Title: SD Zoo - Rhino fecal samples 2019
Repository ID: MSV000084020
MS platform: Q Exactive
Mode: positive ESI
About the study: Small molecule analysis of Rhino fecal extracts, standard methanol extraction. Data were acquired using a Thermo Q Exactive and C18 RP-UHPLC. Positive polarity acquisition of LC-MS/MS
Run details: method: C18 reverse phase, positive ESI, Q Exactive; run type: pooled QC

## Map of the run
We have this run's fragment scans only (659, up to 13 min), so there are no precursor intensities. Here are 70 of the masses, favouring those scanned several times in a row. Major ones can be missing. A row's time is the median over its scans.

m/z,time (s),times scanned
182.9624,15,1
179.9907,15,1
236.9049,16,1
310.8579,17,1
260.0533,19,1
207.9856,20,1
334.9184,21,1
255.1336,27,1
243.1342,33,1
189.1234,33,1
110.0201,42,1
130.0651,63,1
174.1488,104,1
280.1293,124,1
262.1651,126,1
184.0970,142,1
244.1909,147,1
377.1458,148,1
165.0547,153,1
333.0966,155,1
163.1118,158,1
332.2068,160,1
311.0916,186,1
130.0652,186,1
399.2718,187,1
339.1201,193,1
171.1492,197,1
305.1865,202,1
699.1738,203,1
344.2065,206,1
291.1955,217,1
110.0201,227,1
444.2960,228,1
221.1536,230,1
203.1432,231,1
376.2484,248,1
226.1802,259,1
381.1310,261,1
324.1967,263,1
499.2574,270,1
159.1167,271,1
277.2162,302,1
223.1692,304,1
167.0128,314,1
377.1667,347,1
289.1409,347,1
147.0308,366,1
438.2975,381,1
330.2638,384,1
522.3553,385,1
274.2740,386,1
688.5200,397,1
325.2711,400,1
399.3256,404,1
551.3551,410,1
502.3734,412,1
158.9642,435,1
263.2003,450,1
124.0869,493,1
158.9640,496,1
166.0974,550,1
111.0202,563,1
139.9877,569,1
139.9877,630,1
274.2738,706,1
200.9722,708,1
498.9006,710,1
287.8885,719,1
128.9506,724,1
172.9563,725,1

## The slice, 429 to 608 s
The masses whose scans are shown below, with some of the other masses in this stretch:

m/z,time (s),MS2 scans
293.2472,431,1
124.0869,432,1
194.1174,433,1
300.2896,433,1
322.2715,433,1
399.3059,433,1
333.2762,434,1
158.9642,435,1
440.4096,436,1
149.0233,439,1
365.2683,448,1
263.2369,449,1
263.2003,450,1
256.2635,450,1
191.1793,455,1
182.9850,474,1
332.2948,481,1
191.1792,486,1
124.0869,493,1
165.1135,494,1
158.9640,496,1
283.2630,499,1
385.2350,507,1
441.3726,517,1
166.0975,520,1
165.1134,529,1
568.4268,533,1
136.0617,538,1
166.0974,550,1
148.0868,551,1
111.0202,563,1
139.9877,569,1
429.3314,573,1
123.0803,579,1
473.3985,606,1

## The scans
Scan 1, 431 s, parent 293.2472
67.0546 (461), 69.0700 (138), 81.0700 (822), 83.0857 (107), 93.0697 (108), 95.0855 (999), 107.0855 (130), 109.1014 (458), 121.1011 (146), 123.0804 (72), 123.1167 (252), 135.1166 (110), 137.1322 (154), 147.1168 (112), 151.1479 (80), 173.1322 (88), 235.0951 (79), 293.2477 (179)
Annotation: A weak lead: FA 18:3 methyl ester, C19H32O2, [M+H]+. (p = 0.57).
Peak formulas, by exact mass:
  m/z 67.0546 C5H7+
  m/z 69.0700 C5H9+
  m/z 81.0700 C6H9+
  m/z 83.0857 C6H11+
  m/z 93.0697 C7H9+
  m/z 95.0855 C7H11+
  m/z 107.0855 C8H11+
  m/z 109.1014 C8H13+
  m/z 121.1011 C9H13+
  m/z 123.0804 C8H11O+
  m/z 123.1167 C9H15+
  m/z 135.1166 C10H15+
  m/z 137.1322 C10H17+
  m/z 147.1168 C11H15+
  m/z 151.1479 C11H19+
  m/z 293.2477 C19H33O2+ (precursor)

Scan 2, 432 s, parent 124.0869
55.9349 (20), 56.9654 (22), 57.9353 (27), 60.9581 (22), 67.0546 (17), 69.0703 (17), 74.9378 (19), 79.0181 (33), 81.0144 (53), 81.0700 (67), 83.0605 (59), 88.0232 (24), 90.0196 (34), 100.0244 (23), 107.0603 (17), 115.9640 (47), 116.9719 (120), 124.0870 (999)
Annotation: Ion formula C6H10N3+; adduct and structure open.

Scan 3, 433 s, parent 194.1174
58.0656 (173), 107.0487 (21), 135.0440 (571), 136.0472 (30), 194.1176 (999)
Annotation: [M]+ of C11H16NO2; best candidate, uncertain: (4-carboxyphenyl)methyl-trimethylazanium, C[N+](C)(C)Cc1ccc(C(=O)O)cc1. (p = 0.57).
Chance of each structure for C11H16NO2 [M]+:
  (4-carboxyphenyl)methyl-trimethylazanium, C[N+](C)(C)Cc1ccc(C(=O)O)cc1, p=0.57
  (3-carboxyphenyl)methyl-trimethylazanium, C[N+](C)(C)Cc1cccc(C(=O)O)c1, p=0.06
  not listed, p=0.37
Peak formulas, by exact mass:
  m/z 58.0656 C3H8N+
  m/z 135.0440 C8H7O2+ (loss of C3H9N)
  m/z 194.1176 C11H16NO2+ (precursor)

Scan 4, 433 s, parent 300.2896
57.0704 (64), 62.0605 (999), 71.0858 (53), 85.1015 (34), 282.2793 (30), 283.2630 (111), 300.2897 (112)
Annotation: [M+H]+ of Palmitoylethanolamide (C18H37NO2); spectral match. CCCCCCCCCCCCCCCC(=O)NCCO Chain, branch and double-bond positions are not determined.
Peak formulas, by exact mass:
  m/z 57.0704 C4H9+
  m/z 62.0605 C2H8NO+
  m/z 71.0858 C5H11+
  m/z 85.1015 C6H13+
  m/z 282.2793 C18H36NO+ (loss of H2O)
  m/z 283.2630 C18H35O2+ (loss of NH3)
  m/z 300.2897 C18H38NO2+ (precursor)

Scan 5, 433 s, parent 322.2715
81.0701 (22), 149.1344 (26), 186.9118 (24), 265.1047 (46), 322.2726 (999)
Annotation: Elutes with scan 4, and together they fit one molecule, C18H37NO2, as [M+H]+ there and [M+Na]+ here. The ion is then C18H37NNaO2+.

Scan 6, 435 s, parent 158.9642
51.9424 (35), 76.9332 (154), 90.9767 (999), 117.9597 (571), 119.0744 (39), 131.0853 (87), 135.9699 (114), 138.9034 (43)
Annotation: Reads as salt cluster ion. (p = 0.80)

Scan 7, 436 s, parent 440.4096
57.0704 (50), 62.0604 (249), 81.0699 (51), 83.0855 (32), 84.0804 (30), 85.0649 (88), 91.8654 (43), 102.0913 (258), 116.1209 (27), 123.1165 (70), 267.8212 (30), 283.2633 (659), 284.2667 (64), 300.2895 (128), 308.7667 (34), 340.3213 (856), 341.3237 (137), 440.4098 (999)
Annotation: Likely formula C27H53NO3 ([M+H]+, ion C27H54NO3+). (p = 0.98).
Chance of each structure for C27H53NO3 [M+H]+:
  CCCCCCCCCCCCCCCC(=O)OCCN1C(C)(C)CC(O)CC1(C)C (in silico), p=0.20
  not listed, p=0.80
Peak formulas, by exact mass:
  m/z 57.0704 C4H9+
  m/z 62.0604 C2H8NO+
  m/z 81.0699 C6H9+
  m/z 85.0649 C5H9O+
  m/z 102.0913 C5H12NO+
  m/z 123.1165 C9H15+
  m/z 283.2633 C18H35O2+
  m/z 300.2895 C18H38NO2+
  m/z 340.3213 C21H42NO2+
  m/z 440.4098 C27H54NO3+ (precursor)

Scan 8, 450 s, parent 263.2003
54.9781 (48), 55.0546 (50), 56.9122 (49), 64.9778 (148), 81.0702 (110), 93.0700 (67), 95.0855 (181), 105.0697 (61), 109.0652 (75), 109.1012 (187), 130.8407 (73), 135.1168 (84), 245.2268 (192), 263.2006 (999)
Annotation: Best ion formula, uncertain: C17H27O2+. (p = 0.86).
Peak formulas, by exact mass:
  m/z 55.0546 C4H7+
  m/z 81.0702 C6H9+
  m/z 93.0700 C7H9+
  m/z 95.0855 C7H11+
  m/z 105.0697 C8H9+
  m/z 109.0652 C7H9O+
  m/z 109.1012 C8H13+
  m/z 135.1168 C10H15+
  m/z 263.2006 C17H27O2+ (precursor)

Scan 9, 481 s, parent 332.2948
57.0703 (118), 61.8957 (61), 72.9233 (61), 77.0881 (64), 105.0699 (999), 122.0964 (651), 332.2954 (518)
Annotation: Likely formula C22H37NO ([M+H]+, ion C22H38NO+). (p = 0.98).
Peak formulas, by exact mass:
  m/z 57.0703 C4H9+
  m/z 105.0699 C8H9+
  m/z 122.0964 C8H12N+
  m/z 332.2954 C22H38NO+ (precursor)

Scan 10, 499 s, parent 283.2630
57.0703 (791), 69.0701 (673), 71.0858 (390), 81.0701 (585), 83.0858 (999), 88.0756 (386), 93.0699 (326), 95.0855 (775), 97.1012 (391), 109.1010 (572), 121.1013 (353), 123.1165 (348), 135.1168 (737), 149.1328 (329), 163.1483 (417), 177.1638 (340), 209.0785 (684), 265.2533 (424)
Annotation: Likely formula C18H34O2 ([M+H]+, ion C18H35O2+). (p = 0.81).
Peak formulas, by exact mass:
  m/z 57.0703 C4H9+
  m/z 69.0701 C5H9+
  m/z 71.0858 C5H11+
  m/z 81.0701 C6H9+
  m/z 83.0858 C6H11+
  m/z 93.0699 C7H9+
  m/z 95.0855 C7H11+
  m/z 97.1012 C7H13+
  m/z 109.1010 C8H13+
  m/z 121.1013 C9H13+
  m/z 123.1165 C9H15+
  m/z 135.1168 C10H15+
  m/z 149.1328 C11H17+
  m/z 265.2533 C18H33O+ (loss of H2O)

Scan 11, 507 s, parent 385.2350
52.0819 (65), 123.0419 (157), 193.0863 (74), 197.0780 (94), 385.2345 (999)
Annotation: Ion formula C22H34NaO4+; adduct and structure open. (p = 0.93).
Chance of each structure for C22H34O4 [M+Na]+:
  CCC(C)(C)C(=O)OCC(=O)OC1(CC)CC2CC1C1C3CCC(C3)C21, p=0.12
  not listed, p=0.88
Peak formulas, by exact mass:
  m/z 123.0419 C5H8NaO2+
  m/z 193.0863 C11H13O3+
  m/z 197.0780 C8H14NaO4+
  m/z 385.2345 C22H34NaO4+ (precursor)

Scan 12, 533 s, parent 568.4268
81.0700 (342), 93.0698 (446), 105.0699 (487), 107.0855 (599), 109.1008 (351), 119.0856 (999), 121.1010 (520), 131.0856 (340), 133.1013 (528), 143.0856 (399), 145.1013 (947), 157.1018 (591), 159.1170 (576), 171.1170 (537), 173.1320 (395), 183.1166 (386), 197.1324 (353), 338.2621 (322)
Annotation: Low-mass fragments fit 173.1320 C13H17+, 171.1170 C13H15+, 159.1170 C12H15+, 145.1013 C11H13+, 143.0856 C11H11+, 133.1013 C10H13+, 131.0856 C10H11+, 121.1010 C9H13+, 119.0856 C9H11+, 109.1008 C8H13+, 107.0855 C8H11+, 105.0699 C8H9+, 93.0698 C7H9+, 81.0700 C6H9+.

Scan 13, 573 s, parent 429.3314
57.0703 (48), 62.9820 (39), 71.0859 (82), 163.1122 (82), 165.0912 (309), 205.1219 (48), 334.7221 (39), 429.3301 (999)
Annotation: Tentative formulas, best first: C23H45N2O5+, score 0.45. Low-mass fragments fit 165.0912 C10H13O2+, 163.1122 C11H15O+, 71.0859 C5H11+, 57.0703 C4H9+.

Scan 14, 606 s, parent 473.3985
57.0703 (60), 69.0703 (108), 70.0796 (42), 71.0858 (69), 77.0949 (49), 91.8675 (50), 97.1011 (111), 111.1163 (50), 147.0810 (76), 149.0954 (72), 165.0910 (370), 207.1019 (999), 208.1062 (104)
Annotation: C31H52O3, seen as [M+H]+. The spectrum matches alpha-TOCHOPHERYL ACETATE, CC(=O)Oc1c(C)c(C)c2c(c1C)CCC(C)(CCCC(C)CCCC(C)CCCC(C)C)O2 (MSI level 2). The spectrum does not place double bonds or branches.
Peak formulas, by exact mass:
  m/z 57.0703 C4H9+
  m/z 69.0703 C5H9+
  m/z 71.0858 C5H11+
  m/z 97.1011 C7H13+
  m/z 111.1163 C8H15+
  m/z 147.0810 C10H11O+
  m/z 149.0954 C10H13O+
  m/z 165.0910 C10H13O2+
  m/z 207.1019 C12H15O3+

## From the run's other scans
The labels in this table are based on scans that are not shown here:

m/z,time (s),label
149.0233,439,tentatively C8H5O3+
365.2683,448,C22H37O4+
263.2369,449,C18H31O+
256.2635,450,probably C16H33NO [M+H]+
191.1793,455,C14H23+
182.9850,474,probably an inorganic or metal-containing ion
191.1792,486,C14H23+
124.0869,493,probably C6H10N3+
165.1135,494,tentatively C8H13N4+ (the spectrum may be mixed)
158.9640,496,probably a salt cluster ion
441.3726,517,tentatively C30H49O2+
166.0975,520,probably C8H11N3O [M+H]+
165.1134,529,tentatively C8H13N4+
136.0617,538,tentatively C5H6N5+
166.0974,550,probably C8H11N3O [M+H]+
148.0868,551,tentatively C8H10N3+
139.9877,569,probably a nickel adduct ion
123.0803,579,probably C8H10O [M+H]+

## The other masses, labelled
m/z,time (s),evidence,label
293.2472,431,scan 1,"tentatively FA 18:3 methyl ester, C19H32O2 [M+H]+"
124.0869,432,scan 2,probably C6H10N3+
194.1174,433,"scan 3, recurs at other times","tentatively (4-carboxyphenyl)methyl-trimethylazanium, C11H16NO2 [M]+, usually a lab contaminant (perhaps background, or a peak's tail)"
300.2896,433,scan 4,"putatively Palmitoylethanolamide or an isomer, C18H37NO2 [M+H]+"
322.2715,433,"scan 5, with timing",probably [M+Na]+ of the molecule that gives 300.2896 (putatively Palmitoylethanolamide or an isomer)
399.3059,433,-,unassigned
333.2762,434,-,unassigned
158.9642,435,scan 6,probably a salt cluster ion
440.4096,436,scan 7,probably C27H53NO3 [M+H]+
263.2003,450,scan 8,tentatively C17H27O2+
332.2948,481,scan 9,probably C22H37NO [M+H]+
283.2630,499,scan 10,probably C18H34O2 [M+H]+
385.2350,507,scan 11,C22H34NaO4+
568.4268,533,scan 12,unassigned
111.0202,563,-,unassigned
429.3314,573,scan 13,unassigned
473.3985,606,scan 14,"putatively alpha-TOCHOPHERYL ACETATE or an isomer, C31H52O3 [M+H]+"

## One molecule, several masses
- At 433 s, 2 masses probably come from one molecule, putatively Palmitoylethanolamide or an isomer (C18H37NO2): 300.2896 [M+H]+ and 322.2715 [M+Na]+.